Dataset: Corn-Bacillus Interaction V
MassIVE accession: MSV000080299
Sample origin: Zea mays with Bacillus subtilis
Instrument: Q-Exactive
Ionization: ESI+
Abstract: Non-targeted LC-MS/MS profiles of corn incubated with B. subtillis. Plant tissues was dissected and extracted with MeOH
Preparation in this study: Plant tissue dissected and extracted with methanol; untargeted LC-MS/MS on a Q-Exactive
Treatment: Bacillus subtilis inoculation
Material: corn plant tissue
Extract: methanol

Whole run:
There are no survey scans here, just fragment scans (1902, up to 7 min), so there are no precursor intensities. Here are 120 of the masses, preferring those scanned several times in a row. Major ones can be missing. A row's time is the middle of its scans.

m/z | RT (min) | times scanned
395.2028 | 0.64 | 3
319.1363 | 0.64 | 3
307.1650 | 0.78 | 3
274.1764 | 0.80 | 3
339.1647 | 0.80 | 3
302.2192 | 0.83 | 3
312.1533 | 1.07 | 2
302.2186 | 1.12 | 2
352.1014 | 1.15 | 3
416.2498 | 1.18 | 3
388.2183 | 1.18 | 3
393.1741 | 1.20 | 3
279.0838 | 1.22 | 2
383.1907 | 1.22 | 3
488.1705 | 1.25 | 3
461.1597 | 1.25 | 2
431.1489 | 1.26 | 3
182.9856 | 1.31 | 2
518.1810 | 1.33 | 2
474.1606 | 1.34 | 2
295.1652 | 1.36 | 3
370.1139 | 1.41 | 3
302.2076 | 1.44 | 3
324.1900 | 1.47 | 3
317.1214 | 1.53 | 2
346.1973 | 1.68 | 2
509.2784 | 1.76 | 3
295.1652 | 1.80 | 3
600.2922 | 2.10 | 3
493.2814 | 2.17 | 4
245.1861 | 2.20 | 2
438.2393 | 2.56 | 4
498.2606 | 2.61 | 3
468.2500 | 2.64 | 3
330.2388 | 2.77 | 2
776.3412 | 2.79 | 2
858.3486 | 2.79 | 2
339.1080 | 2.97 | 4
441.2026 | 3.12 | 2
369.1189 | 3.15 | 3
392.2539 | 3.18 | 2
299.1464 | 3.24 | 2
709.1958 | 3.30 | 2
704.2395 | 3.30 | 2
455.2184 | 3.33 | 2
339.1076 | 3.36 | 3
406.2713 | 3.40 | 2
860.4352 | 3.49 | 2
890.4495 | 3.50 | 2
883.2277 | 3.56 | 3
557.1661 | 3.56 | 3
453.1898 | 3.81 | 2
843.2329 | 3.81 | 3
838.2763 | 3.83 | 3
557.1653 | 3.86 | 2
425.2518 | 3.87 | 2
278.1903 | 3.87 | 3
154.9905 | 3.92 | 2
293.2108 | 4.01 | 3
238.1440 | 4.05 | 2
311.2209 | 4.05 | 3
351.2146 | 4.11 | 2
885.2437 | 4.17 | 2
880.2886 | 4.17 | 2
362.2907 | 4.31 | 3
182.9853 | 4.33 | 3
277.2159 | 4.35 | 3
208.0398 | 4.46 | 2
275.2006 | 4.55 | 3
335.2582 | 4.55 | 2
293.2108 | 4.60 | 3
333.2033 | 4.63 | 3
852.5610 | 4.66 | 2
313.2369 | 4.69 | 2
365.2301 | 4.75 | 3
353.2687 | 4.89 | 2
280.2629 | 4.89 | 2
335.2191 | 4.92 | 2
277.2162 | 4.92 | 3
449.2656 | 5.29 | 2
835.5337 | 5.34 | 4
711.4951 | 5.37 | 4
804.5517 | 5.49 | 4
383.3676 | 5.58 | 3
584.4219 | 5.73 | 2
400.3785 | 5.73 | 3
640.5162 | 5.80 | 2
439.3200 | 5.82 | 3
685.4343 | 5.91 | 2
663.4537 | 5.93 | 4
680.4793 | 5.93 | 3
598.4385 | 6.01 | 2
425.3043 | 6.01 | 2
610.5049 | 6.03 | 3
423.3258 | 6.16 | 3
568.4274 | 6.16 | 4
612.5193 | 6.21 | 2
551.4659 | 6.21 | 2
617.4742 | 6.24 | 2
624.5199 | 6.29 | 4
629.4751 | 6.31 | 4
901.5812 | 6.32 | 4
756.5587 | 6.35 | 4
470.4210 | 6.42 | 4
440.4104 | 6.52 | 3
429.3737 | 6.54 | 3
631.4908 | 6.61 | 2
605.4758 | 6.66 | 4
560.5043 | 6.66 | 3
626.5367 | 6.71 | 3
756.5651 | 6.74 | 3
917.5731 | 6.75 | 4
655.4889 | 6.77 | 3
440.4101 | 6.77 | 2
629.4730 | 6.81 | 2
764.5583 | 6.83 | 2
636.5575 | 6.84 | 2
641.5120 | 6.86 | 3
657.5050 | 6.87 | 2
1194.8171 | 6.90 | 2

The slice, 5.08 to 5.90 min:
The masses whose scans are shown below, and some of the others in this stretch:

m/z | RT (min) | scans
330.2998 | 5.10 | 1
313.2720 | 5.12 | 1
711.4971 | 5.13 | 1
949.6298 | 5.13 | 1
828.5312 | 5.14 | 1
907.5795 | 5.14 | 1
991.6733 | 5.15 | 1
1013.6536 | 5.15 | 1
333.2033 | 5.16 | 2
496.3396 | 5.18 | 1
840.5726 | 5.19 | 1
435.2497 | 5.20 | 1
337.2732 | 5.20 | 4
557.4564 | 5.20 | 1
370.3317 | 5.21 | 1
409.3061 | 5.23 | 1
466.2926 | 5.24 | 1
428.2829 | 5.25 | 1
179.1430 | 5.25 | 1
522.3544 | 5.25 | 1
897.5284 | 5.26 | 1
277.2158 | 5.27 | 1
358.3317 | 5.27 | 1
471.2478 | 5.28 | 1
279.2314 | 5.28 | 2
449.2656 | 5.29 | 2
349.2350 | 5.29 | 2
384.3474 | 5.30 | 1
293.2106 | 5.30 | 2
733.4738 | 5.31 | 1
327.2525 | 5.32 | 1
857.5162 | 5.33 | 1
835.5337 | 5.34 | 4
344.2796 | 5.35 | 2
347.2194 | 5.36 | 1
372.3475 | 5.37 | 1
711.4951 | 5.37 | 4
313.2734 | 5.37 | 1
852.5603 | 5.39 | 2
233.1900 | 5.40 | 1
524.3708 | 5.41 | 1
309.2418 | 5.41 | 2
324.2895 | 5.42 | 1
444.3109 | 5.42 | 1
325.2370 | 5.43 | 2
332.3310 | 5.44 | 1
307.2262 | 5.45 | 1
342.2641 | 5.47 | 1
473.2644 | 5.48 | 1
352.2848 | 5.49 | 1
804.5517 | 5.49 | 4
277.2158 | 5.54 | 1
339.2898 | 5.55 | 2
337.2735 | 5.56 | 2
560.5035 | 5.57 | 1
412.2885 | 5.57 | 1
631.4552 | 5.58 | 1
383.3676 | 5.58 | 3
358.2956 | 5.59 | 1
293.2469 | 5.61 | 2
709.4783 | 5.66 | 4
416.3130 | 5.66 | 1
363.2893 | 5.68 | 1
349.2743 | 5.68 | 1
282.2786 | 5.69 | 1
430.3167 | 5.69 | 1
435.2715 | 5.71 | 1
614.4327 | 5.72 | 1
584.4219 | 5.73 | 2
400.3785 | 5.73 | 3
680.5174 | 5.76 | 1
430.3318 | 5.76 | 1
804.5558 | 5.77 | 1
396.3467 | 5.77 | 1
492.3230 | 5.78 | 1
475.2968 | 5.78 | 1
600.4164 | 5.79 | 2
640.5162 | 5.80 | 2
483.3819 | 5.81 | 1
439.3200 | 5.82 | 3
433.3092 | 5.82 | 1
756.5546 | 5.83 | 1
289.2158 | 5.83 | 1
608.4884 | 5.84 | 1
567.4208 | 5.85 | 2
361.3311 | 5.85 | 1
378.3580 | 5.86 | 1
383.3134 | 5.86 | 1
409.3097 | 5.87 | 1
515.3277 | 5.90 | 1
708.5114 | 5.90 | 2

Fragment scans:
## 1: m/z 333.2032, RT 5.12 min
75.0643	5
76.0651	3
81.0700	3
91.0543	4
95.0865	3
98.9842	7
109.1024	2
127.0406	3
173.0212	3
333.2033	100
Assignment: Best ion formula, uncertain: C18H30NaO4+. (p = 0.51).
Peak formulas, by exact mass:
  81.0700 C6H9+
  91.0543 C7H7+
  95.0865 C7H11+
  333.2033 C18H30NaO4+ precursor

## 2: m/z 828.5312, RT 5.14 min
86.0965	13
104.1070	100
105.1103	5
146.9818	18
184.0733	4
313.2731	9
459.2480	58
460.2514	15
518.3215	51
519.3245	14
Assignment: Small ions: 104.1070 C5H14NO+, 86.0965 C5H12N+. Often a marker: 104.1070 (choline); isomers are possible.

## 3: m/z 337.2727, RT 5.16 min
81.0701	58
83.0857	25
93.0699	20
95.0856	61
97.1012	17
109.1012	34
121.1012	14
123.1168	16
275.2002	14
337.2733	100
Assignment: Best ion formula, uncertain: C21H37O3+. (p = 0.80).
Peak formulas, by exact mass:
  81.0701 C6H9+
  83.0857 C6H11+
  93.0699 C7H9+
  95.0856 C7H11+
  97.1012 C7H13+
  109.1012 C8H13+
  121.1012 C9H13+
  123.1168 C9H15+
  275.2002 C18H27O2+
  337.2733 C21H37O3+ precursor

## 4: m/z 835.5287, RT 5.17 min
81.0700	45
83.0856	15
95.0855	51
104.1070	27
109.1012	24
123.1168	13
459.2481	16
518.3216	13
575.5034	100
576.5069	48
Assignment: C43H80O13P+; most likely C43H79O13P as [M+H]+. No structure assigned. (p = 0.96). Likely class: Glycerophospholipids.
Peak formulas, by exact mass:
  81.0700 C6H9+
  83.0856 C6H11+
  95.0855 C7H11+
  109.1012 C8H13+
  123.1168 C9H15+
  575.5034 C37H67O4+

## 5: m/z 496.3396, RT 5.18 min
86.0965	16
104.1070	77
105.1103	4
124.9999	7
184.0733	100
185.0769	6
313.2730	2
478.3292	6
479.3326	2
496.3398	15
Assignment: LPC 16:0, C24H50NO7P, [M+H]+; lysophosphatidylcholine by its class-specific fragments. The spectrum gives chain length, not branching or attachment site.
Peak formulas, by exact mass:
  86.0965 C5H12N+
  104.1070 C5H14NO+
  124.9999 C2H6O4P+
  184.0733 C5H15NO4P+
  478.3292 C24H49NO6P+ loss of H2O
  496.3398 C24H51NO7P+ precursor

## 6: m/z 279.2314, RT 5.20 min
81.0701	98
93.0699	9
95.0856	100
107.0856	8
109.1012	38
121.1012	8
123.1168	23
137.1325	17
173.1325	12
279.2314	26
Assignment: Lipid FA 18:3 (C18H30O2, [M+H]+), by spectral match. The chain is known only by its carbons and double bonds. (fatty acid).
Peak formulas, by exact mass:
  81.0701 C6H9+ loss of C12H22O2
  93.0699 C7H9+ loss of C11H22O2
  95.0856 C7H11+ loss of C11H20O2
  107.0856 C8H11+ loss of C10H20O2
  109.1012 C8H13+ loss of C10H18O2
  121.1012 C9H13+ loss of C9H18O2
  123.1168 C9H15+ loss of C9H16O2
  137.1325 C10H17+ loss of C8H14O2
  279.2314 C18H31O2+ precursor

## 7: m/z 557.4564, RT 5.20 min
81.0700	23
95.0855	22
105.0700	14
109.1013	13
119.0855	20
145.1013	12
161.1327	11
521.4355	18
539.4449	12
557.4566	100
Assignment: Elutes with scan 6, and together they fit one molecule, C18H30O2, as [M+H]+ there and [2M+H]+ here. The ion is then C36H61O4+.
Peak formulas, by exact mass:
  81.0700 C6H9+
  95.0855 C7H11+
  105.0700 C8H9+
  109.1013 C8H13+
  119.0855 C9H11+
  145.1013 C11H13+
  161.1327 C12H17+
  521.4355 C36H57O2+ loss of 2 H2O
  539.4449 C36H59O3+ loss of H2O
  557.4566 C36H61O4+ precursor

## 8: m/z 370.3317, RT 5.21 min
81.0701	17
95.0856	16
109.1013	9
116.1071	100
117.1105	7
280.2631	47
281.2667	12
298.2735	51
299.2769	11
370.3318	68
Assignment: Tentatively the lipid Cer 22:1;O2 (C22H43NO3, [M+H]+). (p = 0.61).
Peak formulas, by exact mass:
  81.0701 C6H9+
  95.0856 C7H11+
  109.1013 C8H13+
  116.1071 C6H14NO+
  280.2631 C18H34NO+ loss of C4H10O2
  298.2735 C18H36NO2+ loss of C4H8O
  370.3318 C22H44NO3+ precursor

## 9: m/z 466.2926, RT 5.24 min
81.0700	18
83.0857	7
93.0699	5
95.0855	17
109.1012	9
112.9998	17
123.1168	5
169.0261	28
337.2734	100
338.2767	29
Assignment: [M+NH4]+ of C22H41O7P; a weak lead is CCCCCC=CCC=CCCCCCCCC(=O)OCC(O)COP(=O)(O)OC or something close to it. (p = 0.52). Likely class: Glycerophospholipids.
Peak formulas, by exact mass:
  81.0700 C6H9+
  83.0857 C6H11+
  93.0699 C7H9+
  95.0855 C7H11+
  109.1012 C8H13+
  112.9998 CH6O4P+
  123.1168 C9H15+
  169.0261 C4H10O5P+
  337.2734 C21H37O3+

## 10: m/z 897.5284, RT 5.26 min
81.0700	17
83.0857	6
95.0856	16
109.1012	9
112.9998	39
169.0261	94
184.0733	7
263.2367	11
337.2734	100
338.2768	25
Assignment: Comes out with scan 9, and together they fit one molecule, C22H41O7P, as [M+NH4]+ there and [2M+H]+ here. That would make the ion C44H83O14P2+.
Peak formulas, by exact mass:
  81.0700 C6H9+
  83.0857 C6H11+
  95.0856 C7H11+
  109.1012 C8H13+
  112.9998 CH6O4P+
  169.0261 C4H10O5P+
  263.2367 C18H31O+
  337.2734 C21H37O3+

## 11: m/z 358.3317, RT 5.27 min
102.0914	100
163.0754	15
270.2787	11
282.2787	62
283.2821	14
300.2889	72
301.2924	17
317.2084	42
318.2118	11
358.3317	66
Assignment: C21H44NO3+; most likely C21H43NO3 as [M+H]+. No structure assigned. (p = 0.77).
Peak formulas, by exact mass:
  102.0914 C5H12NO+
  270.2787 C17H36NO+ loss of C4H8O2
  282.2787 C18H36NO+ loss of C3H8O2
  300.2889 C18H38NO2+ loss of C3H6O
  358.3317 C21H44NO3+ precursor

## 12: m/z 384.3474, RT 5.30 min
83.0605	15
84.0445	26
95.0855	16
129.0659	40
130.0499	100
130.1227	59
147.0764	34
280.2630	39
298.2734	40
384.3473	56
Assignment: Best ion formula, uncertain: C23H46NO3+. This scan alone may not settle the call. (p = 0.72).
Peak formulas, by exact mass:
  84.0445 C4H6NO+
  95.0855 C7H11+
  130.0499 C5H8NO3+
  130.1227 C7H16NO+
  280.2630 C18H34NO+ loss of C5H12O2
  298.2734 C18H36NO2+ loss of C5H10O
  384.3473 C23H46NO3+ precursor

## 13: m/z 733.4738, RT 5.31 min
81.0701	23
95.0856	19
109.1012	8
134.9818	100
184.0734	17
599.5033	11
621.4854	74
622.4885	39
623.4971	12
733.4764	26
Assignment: [M+Na]+ of C40H71O8P; a weak lead is CCCCCC=CCC=CCCCCCCCC(=O)OCC(COP(=O)(O)OC)OC(=O)CCCCCCCC=CCC=CCCCCC or something close to it. This scan alone may not settle the call. (p = 0.54).
Peak formulas, by exact mass:
  81.0701 C6H9+
  95.0856 C7H11+
  109.1012 C8H13+
  134.9818 CH5NaO4P+
  733.4764 C40H71NaO8P+ precursor

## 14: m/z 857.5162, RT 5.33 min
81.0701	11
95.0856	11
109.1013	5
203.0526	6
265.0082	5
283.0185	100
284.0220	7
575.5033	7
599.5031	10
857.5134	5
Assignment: Appears at about the same time as scan 4, and together they fit one molecule, C43H79O13P, as [M+H]+ there and [M+Na]+ here. [M+Na]+ of PI 34:2, C43H79O13P. (p = 0.95).
Peak formulas, by exact mass:
  81.0701 C6H9+
  95.0856 C7H11+
  109.1013 C8H13+
  203.0526 C6H12NaO6+
  265.0082 C6H11NaO8P+
  283.0185 C6H13NaO9P+
  857.5134 C43H79NaO13P+ precursor

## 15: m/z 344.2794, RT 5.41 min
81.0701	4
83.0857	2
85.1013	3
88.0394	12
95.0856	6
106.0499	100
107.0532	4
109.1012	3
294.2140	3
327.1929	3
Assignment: Neutral formula C19H37NO4 ([M+H]+); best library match Ser-C16:0, SMILES CCCCCCCCCCCCCCCC(=O)NC(CO)C(=O)O. Branching and double-bond position are not determined by this spectrum.
Peak formulas, by exact mass:
  81.0701 C6H9+
  83.0857 C6H11+
  85.1013 C6H13+
  88.0394 C3H6NO2+
  95.0856 C7H11+
  106.0499 C3H8NO3+
  109.1012 C8H13+

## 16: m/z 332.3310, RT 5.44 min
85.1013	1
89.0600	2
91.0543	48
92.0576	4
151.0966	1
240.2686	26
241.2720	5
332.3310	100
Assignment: Benzyl-dimethyl-tetradecylammonium, CCCCCCCCCCCCCC[N+](C)(C)Cc1ccccc1 or a close isomer (C23H42N, [M]+). (p = 0.94). Likely class: Benzene and substituted derivatives.
Peak formulas, by exact mass:
  91.0543 C7H7+
  240.2686 C16H34N+ loss of C7H8
  332.3310 C23H42N+ precursor

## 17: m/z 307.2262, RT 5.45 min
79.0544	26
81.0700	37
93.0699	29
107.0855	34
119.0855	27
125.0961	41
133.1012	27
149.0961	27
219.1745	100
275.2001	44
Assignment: The ion is C19H31O3+. (p = 1.00).
Peak formulas, by exact mass:
  79.0544 C6H7+
  81.0700 C6H9+
  93.0699 C7H9+
  107.0855 C8H11+
  119.0855 C9H11+ loss of C10H20O3
  125.0961 C8H13O+ loss of C11H18O2
  133.1012 C10H13+ loss of C9H18O3
  149.0961 C10H13O+ loss of C9H18O2
  219.1745 C15H23O+ loss of C4H8O2
  275.2001 C18H27O2+ loss of CH4O

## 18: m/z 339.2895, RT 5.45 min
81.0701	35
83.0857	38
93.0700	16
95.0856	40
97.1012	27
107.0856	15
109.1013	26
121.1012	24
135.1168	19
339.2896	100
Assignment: The ion is C21H39O3+. (p = 1.00). Likely class: Glycerolipids. May be an in-source fragment.
Peak formulas, by exact mass:
  81.0701 C6H9+
  83.0857 C6H11+
  93.0700 C7H9+
  95.0856 C7H11+
  97.1012 C7H13+
  107.0856 C8H11+
  109.1013 C8H13+
  121.1012 C9H13+
  135.1168 C10H15+
  339.2896 C21H39O3+ precursor

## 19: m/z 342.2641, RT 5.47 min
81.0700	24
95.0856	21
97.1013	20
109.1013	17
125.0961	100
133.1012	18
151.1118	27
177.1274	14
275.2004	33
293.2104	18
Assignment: C19H36NO4+; most likely C19H32O4 as [M+NH4]+. No structure assigned. (p = 0.97). Likely class: Fatty Acyls.
Peak formulas, by exact mass:
  81.0700 C6H9+
  95.0856 C7H11+
  97.1013 C7H13+
  109.1013 C8H13+
  125.0961 C8H13O+
  133.1012 C10H13+
  151.1118 C10H15O+ loss of C9H21NO3
  177.1274 C12H17O+
  275.2004 C18H27O2+
  293.2104 C18H29O3+

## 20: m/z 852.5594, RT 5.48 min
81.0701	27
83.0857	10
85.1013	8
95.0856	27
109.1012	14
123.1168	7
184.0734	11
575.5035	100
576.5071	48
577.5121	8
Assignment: Appears at about the same time as scan 14, and the two masses fit one molecule, C43H79O13P, as [M+Na]+ there and [M+NH4]+ here. Fragments are those of a phosphatidylinositol. Mass fits PI 34:2, C43H79O13P, as [M+NH4]+. Sum composition; the individual chains are not resolved.
Peak formulas, by exact mass:
  81.0701 C6H9+
  83.0857 C6H11+
  85.1013 C6H13+
  95.0856 C7H11+
  109.1012 C8H13+
  123.1168 C9H15+
  575.5035 C37H67O4+

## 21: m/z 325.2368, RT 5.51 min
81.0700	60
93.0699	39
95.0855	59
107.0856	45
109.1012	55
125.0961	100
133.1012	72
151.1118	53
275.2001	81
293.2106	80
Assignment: Appears at about the same time as scan 19, and the two masses fit one molecule, C19H32O4, as [M+NH4]+ there and [M+H]+ here. The ion is then C19H33O4+.
Peak formulas, by exact mass:
  81.0700 C6H9+
  93.0699 C7H9+
  95.0855 C7H11+
  107.0856 C8H11+
  109.1012 C8H13+
  125.0961 C8H13O+
  133.1012 C10H13+ loss of C9H20O4
  151.1118 C10H15O+ loss of C9H18O3
  275.2001 C18H27O2+
  293.2106 C18H29O3+ loss of CH4O

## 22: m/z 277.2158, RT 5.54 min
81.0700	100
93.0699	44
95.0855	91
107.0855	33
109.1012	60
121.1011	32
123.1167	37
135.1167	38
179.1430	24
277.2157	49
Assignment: The ion is C18H29O2+. (p = 1.00).
Peak formulas, by exact mass:
  81.0700 C6H9+ loss of C12H20O2
  93.0699 C7H9+ loss of C11H20O2
  95.0855 C7H11+ loss of C11H18O2
  107.0855 C8H11+ loss of C10H18O2
  109.1012 C8H13+ loss of C10H16O2
  121.1011 C9H13+ loss of C9H16O2
  123.1167 C9H15+ loss of C9H14O2
  135.1167 C10H15+ loss of C8H14O2
  179.1430 C12H19O+ loss of C6H10O
  277.2157 C18H29O2+ precursor

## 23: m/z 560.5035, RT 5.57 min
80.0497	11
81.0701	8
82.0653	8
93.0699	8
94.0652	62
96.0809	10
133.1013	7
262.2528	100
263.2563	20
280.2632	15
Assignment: C36H66NO3+; most likely C36H65NO3 as [M+H]+. No structure assigned. (p = 0.92).
Peak formulas, by exact mass:
  80.0497 C5H6N+
  81.0701 C6H9+
  82.0653 C5H8N+
  93.0699 C7H9+
  94.0652 C6H8N+
  96.0809 C6H10N+
  133.1013 C10H13+
  262.2528 C18H32N+
  280.2632 C18H34NO+

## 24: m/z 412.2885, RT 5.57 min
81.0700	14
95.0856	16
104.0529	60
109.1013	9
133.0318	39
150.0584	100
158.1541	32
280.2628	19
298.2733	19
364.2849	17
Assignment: Level 3: C23H41NO3S | [M+H]+ | FA 18:2 amide of methionine or isomer. Compound class: N-acyl amide.
Peak formulas, by exact mass:
  81.0700 C6H9+
  95.0856 C7H11+
  104.0529 C4H10NS+
  109.1013 C8H13+
  133.0318 C5H9O2S+
  150.0584 C5H12NO2S+
  364.2849 C22H38NO3+ loss of CH4S

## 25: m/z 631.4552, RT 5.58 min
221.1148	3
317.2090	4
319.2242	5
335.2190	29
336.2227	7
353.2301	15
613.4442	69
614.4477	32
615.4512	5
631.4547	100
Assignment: C36H64NaO7+; most likely C36H64O7 as [M+Na]+. No structure assigned. (p = 0.94). Likely class: Fatty Acyls.
Peak formulas, by exact mass:
  221.1148 C11H18NaO3+
  317.2090 C18H30NaO3+
  319.2242 C18H32NaO3+
  335.2190 C18H32NaO4+
  353.2301 C18H34NaO5+
  613.4442 C36H62NaO6+ loss of H2O
  631.4547 C36H64NaO7+ precursor

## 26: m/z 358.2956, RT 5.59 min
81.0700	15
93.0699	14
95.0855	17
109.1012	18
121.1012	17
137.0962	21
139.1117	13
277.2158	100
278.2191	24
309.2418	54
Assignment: C20H40NO4+; most likely C20H36O4 as [M+NH4]+. No structure assigned. (p = 0.96).
Peak formulas, by exact mass:
  81.0700 C6H9+
  93.0699 C7H9+
  95.0855 C7H11+
  109.1012 C8H13+
  121.1012 C9H13+
  137.0962 C9H13O+
  139.1117 C9H15O+
  277.2158 C18H29O2+
  309.2418 C19H33O3+
Structure candidates for C20H36O4 [M+NH4]+, most likely first:
  dimethyl (E)-octadec-9-enedioate, COC(=O)CCCCCCCC=CCCCCCCCC(=O)OC, p=10%
  none of these, p=90%

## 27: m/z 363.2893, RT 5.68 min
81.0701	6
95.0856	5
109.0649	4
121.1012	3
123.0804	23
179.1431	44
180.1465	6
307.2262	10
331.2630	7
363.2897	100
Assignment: The ion is C23H39O3+. (p = 0.98).
Peak formulas, by exact mass:
  81.0701 C6H9+
  95.0856 C7H11+
  109.0649 C7H9O+
  121.1012 C9H13+
  123.0804 C8H11O+
  179.1431 C12H19O+ loss of C11H20O2
  307.2262 C19H31O3+ loss of C4H8
  331.2630 C22H35O2+ loss of CH4O
  363.2897 C23H39O3+ precursor

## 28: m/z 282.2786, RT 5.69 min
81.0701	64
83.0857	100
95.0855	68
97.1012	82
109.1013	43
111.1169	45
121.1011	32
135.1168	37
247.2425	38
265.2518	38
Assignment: C18H35NO, [M+H]+: FA 18:1 amide or an isomer (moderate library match). The chain is known only by its carbons and double bonds. Compound class: fatty acid amide.
Peak formulas, by exact mass:
  81.0701 C6H9+
  83.0857 C6H11+ loss of C12H25NO
  95.0855 C7H11+ loss of C11H25NO
  97.1012 C7H13+ loss of C11H23NO
  109.1013 C8H13+ loss of C10H23NO
  111.1169 C8H15+ loss of C10H21NO
  121.1011 C9H13+
  135.1168 C10H15+
  247.2425 C18H31+ loss of H2O + NH3
  265.2518 C18H33O+ loss of NH3

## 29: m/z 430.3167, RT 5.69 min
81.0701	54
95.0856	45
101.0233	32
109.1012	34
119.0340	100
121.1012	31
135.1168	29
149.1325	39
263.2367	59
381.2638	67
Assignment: C23H44NO6+; most likely C23H40O6 as [M+NH4]+. No structure assigned. (p = 0.97). Likely class: Fatty Acyls.
Peak formulas, by exact mass:
  81.0701 C6H9+
  95.0856 C7H11+
  101.0233 C4H5O3+
  109.1012 C8H13+
  119.0340 C4H7O4+
  121.1012 C9H13+
  135.1168 C10H15+
  149.1325 C11H17+
  263.2367 C18H31O+ loss of C5H13NO5
  381.2638 C22H37O5+
Structure candidates for C23H40O6 [M+NH4]+, most likely first:
  COC(=O)CCCCCCCC=CCCCCCCCCOC(=O)CCC(=O)O (in silico), p=12%
  CCCCCC(OC(=O)CCCC(=O)O)C(O)CC=CCCCCCCCC=O, p=5%
  none of these, p=83%

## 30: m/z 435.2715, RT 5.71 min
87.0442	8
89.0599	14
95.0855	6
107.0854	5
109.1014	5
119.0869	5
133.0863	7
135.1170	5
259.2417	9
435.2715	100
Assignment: Elutes with scan 29, and the two masses fit one molecule, C23H40O6, as [M+NH4]+ there and [M+Na]+ here. So this ion is probably C23H40NaO6+.
Peak formulas, by exact mass:
  87.0442 C4H7O2+
  95.0855 C7H11+
  107.0854 C8H11+
  109.1014 C8H13+
  135.1170 C10H15+
  259.2417 C19H31+ loss of C4H9NaO6
  435.2715 C23H40NaO6+ precursor

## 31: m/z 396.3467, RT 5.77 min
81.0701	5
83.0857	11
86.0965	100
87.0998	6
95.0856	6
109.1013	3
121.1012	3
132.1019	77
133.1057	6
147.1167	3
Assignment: FA 18:1 amide of leucine, C24H45NO3, [M+H]+ (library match). Compound class: N-acyl amide.
Peak formulas, by exact mass:
  81.0701 C6H9+
  83.0857 C6H11+
  86.0965 C5H12N+
  95.0856 C7H11+
  109.1013 C8H13+
  121.1012 C9H13+
  132.1019 C6H14NO2+

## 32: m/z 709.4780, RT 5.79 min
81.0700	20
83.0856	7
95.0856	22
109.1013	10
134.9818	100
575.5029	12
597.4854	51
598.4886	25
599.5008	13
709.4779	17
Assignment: C38H71NaO8P+; most likely C38H71O8P as [M+Na]+. No structure assigned. (p = 0.95). Likely class: Glycerophospholipids.
Peak formulas, by exact mass:
  81.0700 C6H9+
  83.0856 C6H11+
  95.0856 C7H11+
  109.1013 C8H13+
  134.9818 CH5NaO4P+
  599.5008 C37H68NaO4+ loss of CH3O4P
  709.4779 C38H71NaO8P+ precursor

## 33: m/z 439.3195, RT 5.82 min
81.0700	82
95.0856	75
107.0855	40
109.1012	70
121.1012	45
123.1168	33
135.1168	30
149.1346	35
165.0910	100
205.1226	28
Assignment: The ion is C29H43O3+. (p = 1.00). Likely class: Prenol lipids.
Peak formulas, by exact mass:
  81.0700 C6H9+
  95.0856 C7H11+
  107.0855 C8H11+
  109.1012 C8H13+
  121.1012 C9H13+
  123.1168 C9H15+
  135.1168 C10H15+
  165.0910 C10H13O2+
  205.1226 C13H17O2+
Structure candidates, most likely first:
  CC(=CCCC(C)=CCCC1(C)CCc2c(C)c(O)c(C)c(C)c2O1)CCC=C(CO)CO as [M+H-H2O]+, p=15%
  CC(=CCCC(C)=CCCC1(C)CCc2c(C)c(O)c(C)c(C)c2O1)CCC=C1COC1 as [M+H]+, p=4%
  CC(=CCCC(C)=CCCC(C)(O)CCc1c(C)c(O)c(C)c(C)c1O)CCC=C1COC1 as [M+H-H2O]+, p=4%
  none of these, p=77%

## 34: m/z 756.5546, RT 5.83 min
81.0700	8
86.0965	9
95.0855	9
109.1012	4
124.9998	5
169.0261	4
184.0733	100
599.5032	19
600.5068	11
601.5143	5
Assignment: Lipid: PC 34:3 (C42H78NO8P, [M+H]+). Only the total of carbons and double bonds is known.
Peak formulas, by exact mass:
  81.0700 C6H9+
  86.0965 C5H12N+
  95.0855 C7H11+
  124.9998 C2H6O4P+
  169.0261 C4H10O5P+
  184.0733 C5H15NO4P+
  599.5032 C39H67O4+

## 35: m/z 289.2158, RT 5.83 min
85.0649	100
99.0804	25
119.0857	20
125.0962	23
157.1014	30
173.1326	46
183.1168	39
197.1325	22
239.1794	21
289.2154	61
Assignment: The ion is C19H29O2+. (p = 1.00).
Peak formulas, by exact mass:
  85.0649 C5H9O+
  99.0804 C6H11O+ loss of C13H18O
  119.0857 C9H11+ loss of C10H18O2
  125.0962 C8H13O+ loss of C11H16O
  157.1014 C12H13+ loss of C7H16O2
  173.1326 C13H17+ loss of C6H12O2
  239.1794 C18H23+
  289.2154 C19H29O2+ precursor

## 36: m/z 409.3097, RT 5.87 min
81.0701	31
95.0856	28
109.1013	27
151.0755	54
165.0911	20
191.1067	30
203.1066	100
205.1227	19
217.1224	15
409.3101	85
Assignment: The ion is C28H41O2+. (p = 0.99). Likely class: Prenol lipids.
Peak formulas, by exact mass:
  81.0701 C6H9+
  95.0856 C7H11+
  109.1013 C8H13+
  151.0755 C9H11O2+
  165.0911 C10H13O2+
  191.1067 C12H15O2+
  203.1066 C13H15O2+
  205.1227 C13H17O2+
  217.1224 C14H17O2+ loss of C14H24
  409.3101 C28H41O2+ precursor
Structure candidates for C28H42O3 [M+H-H2O]+, most likely first:
  13'-Hydroxy-gamma-tocotrienol, CC(=CCCC(C)=CCCC(C)=CCCC1(C)CCc2cc(O)c(C)c(C)c2O1)CO, p=12%
  none of these, p=88%

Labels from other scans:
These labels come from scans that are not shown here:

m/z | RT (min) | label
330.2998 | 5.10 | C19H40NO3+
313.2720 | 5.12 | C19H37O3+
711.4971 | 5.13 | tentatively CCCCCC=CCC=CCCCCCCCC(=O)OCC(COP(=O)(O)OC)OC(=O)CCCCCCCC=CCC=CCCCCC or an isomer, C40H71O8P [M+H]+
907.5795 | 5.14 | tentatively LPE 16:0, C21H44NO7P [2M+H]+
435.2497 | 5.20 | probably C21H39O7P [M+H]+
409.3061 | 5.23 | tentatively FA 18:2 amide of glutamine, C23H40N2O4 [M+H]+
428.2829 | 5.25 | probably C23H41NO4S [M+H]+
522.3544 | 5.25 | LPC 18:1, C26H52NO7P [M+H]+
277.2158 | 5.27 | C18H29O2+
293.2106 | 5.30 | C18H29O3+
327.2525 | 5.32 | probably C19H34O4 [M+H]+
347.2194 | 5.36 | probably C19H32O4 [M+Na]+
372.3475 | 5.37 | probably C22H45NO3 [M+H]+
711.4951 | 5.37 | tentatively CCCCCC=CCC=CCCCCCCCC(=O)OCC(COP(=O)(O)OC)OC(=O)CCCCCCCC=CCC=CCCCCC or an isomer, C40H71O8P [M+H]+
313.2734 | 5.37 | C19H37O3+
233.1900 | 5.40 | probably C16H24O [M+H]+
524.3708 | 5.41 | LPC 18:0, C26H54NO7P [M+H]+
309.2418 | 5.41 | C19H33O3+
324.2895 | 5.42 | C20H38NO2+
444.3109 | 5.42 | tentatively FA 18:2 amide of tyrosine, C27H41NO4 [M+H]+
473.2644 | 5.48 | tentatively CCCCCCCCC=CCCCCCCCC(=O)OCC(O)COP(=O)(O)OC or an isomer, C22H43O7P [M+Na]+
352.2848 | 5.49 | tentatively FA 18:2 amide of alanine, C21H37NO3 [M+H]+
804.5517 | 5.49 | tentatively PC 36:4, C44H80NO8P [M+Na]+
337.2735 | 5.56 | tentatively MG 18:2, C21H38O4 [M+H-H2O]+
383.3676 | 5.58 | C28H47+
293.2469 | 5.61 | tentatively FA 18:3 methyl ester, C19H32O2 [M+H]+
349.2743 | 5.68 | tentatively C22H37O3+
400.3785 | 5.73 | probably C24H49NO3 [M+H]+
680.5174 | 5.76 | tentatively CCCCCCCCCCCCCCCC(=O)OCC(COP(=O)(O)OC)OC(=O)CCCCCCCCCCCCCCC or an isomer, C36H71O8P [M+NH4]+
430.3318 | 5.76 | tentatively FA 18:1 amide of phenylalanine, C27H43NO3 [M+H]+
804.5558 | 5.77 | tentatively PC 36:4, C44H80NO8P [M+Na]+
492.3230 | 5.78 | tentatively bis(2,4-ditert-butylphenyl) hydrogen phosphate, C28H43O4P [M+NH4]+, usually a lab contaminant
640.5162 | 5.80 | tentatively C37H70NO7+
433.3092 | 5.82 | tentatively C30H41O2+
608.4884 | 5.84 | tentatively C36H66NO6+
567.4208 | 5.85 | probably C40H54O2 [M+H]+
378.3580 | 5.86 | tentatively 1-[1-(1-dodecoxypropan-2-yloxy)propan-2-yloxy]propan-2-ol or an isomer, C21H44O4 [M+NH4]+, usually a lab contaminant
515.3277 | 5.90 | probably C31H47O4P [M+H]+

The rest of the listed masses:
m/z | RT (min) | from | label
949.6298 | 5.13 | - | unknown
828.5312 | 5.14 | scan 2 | unknown
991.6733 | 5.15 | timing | probably [2M+H]+ of the molecule that gives 496.3396 (LPC 16:0)
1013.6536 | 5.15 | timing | probably [2M+Na]+ of the molecule that gives 496.3396 (LPC 16:0)
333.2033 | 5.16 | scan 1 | tentatively C18H30NaO4+
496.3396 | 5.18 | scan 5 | LPC 16:0, C24H50NO7P [M+H]+
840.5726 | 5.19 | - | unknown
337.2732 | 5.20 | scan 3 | tentatively C21H37O3+
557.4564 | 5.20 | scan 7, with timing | probably [2M+H]+ of the molecule that gives 279.2314 (putatively FA 18:3)
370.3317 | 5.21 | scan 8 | tentatively Cer 22:1;O2, C22H43NO3 [M+H]+
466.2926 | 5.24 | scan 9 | tentatively CCCCCC=CCC=CCCCCCCCC(=O)OCC(O)COP(=O)(O)OC or an isomer, C22H41O7P [M+NH4]+
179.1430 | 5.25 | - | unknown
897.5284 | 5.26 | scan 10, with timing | probably [2M+H]+ of the molecule that gives 466.2926 (tentatively CCCCCC=CCC=CCCCCCCCC(=O)OCC(O)COP(=O)(O)OC or an isomer)
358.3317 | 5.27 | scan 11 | probably C21H43NO3 [M+H]+
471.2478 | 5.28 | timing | probably [M+Na]+ of the molecule that gives 466.2926 (tentatively CCCCCC=CCC=CCCCCCCCC(=O)OCC(O)COP(=O)(O)OC or an isomer)
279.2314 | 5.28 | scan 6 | putatively FA 18:3, C18H30O2 [M+H]+
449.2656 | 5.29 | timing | probably [M+H]+ of the molecule that gives 466.2926 (tentatively CCCCCC=CCC=CCCCCCCCC(=O)OCC(O)COP(=O)(O)OC or an isomer)
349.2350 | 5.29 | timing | probably [M+Na]+ of the molecule that gives 327.2525 (C19H34O4)
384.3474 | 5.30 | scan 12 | tentatively C23H46NO3+
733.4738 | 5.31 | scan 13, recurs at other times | tentatively CCCCCC=CCC=CCCCCCCCC(=O)OCC(COP(=O)(O)OC)OC(=O)CCCCCCCC=CCC=CCCCCC or an isomer, C40H71O8P [M+Na]+ (perhaps background, or a peak's tail)
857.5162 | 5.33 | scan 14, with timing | probably [M+Na]+ of the molecule that gives 852.5603 (PI 34:2)
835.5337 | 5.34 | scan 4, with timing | probably [M+H]+ of the molecule that gives 852.5603 (PI 34:2)
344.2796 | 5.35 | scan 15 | putatively Ser-C16:0 or an isomer, C19H37NO4 [M+H]+
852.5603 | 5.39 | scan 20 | PI 34:2, C43H79O13P [M+NH4]+
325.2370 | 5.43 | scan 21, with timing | probably [M+H]+ of the molecule that gives 342.2641 (C19H32O4)
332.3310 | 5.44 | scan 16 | Benzyl-dimethyl-tetradecylammonium or an isomer, C23H42N [M]+, usually a lab contaminant
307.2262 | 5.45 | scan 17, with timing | probably [M+H-H2O]+ of the molecule that gives 342.2641 (C19H32O4)
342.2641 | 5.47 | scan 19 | probably C19H32O4 [M+NH4]+
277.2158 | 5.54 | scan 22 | C18H29O2+
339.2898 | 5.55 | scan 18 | C21H39O3+
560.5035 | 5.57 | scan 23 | probably C36H65NO3 [M+H]+
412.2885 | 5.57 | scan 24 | tentatively FA 18:2 amide of methionine or an isomer, C23H41NO3S [M+H]+
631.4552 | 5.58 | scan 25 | probably C36H64O7 [M+Na]+
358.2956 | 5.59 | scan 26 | probably C20H36O4 [M+NH4]+
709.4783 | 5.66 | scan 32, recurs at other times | probably C38H71O8P [M+Na]+ (perhaps background, or a peak's tail)
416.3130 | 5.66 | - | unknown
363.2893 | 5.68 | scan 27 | C23H39O3+
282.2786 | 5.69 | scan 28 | tentatively FA 18:1 amide or an isomer, C18H35NO [M+H]+, usually a lab contaminant
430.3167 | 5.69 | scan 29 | probably C23H40O6 [M+NH4]+
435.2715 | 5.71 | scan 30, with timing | probably [M+Na]+ of the molecule that gives 430.3167 (C23H40O6)
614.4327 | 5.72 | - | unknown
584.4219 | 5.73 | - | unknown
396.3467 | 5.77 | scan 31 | putatively FA 18:1 amide of leucine, C24H45NO3 [M+H]+
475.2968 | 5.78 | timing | probably [M+H]+ of the molecule that gives 492.3230 (C28H43O4P), usually a lab contaminant
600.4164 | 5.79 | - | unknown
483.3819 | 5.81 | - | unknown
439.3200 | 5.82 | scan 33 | C29H43O3+
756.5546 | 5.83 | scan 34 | PC 34:3, C42H78NO8P [M+H]+
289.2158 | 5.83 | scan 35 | C19H29O2+
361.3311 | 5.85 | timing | probably [M+H]+ of the molecule that gives 378.3580 (C21H44O4), usually a lab contaminant
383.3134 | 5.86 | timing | probably [M+Na]+ of the molecule that gives 378.3580 (C21H44O4), usually a lab contaminant
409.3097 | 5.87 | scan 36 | C28H41O2+
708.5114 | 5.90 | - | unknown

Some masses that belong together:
- At 5.18 min, 3 masses probably come from one molecule, LPC 16:0 (C24H50NO7P): 496.3396 [M+H]+, 991.6733 [2M+H]+ and 1013.6536 [2M+Na]+.
- At 5.24 min, 4 masses probably come from one molecule, tentatively CCCCCC=CCC=CCCCCCCCC(=O)OCC(O)COP(=O)(O)OC or an isomer (C22H41O7P): 466.2926 [M+NH4]+, 449.2656 [M+H]+, 471.2478 [M+Na]+ and 897.5284 [2M+H]+.
- At 5.28 min, 2 masses probably come from one molecule, putatively FA 18:3 (C18H30O2): 279.2314 [M+H]+ and 557.4564 [2M+H]+.
- At 5.32 min, 2 masses probably come from one molecule, C19H34O4: 327.2525 [M+H]+ and 349.2350 [M+Na]+.
- At 5.39 min, 3 masses probably come from one molecule, PI 34:2 (C43H79O13P): 852.5603 [M+NH4]+, 835.5337 [M+H]+ and 857.5162 [M+Na]+.
- At 5.47 min, 3 masses probably come from one molecule, C19H32O4: 342.2641 [M+NH4]+, 325.2370 [M+H]+ and 307.2262 [M+H-H2O]+.
- At 5.69 min, 2 masses probably come from one molecule, C23H40O6: 430.3167 [M+NH4]+ and 435.2715 [M+Na]+.
- At 5.78 min, 2 masses probably come from one molecule, tentatively bis(2,4-ditert-butylphenyl) hydrogen phosphate (C28H43O4P), usually a lab contaminant: 492.3230 [M+NH4]+ and 475.2968 [M+H]+.
- At 5.86 min, 3 masses probably come from one molecule, tentatively 1-[1-(1-dodecoxypropan-2-yloxy)propan-2-yloxy]propan-2-ol or an isomer (C21H44O4), usually a lab contaminant: 378.3580 [M+NH4]+, 361.3311 [M+H]+ and 383.3134 [M+Na]+.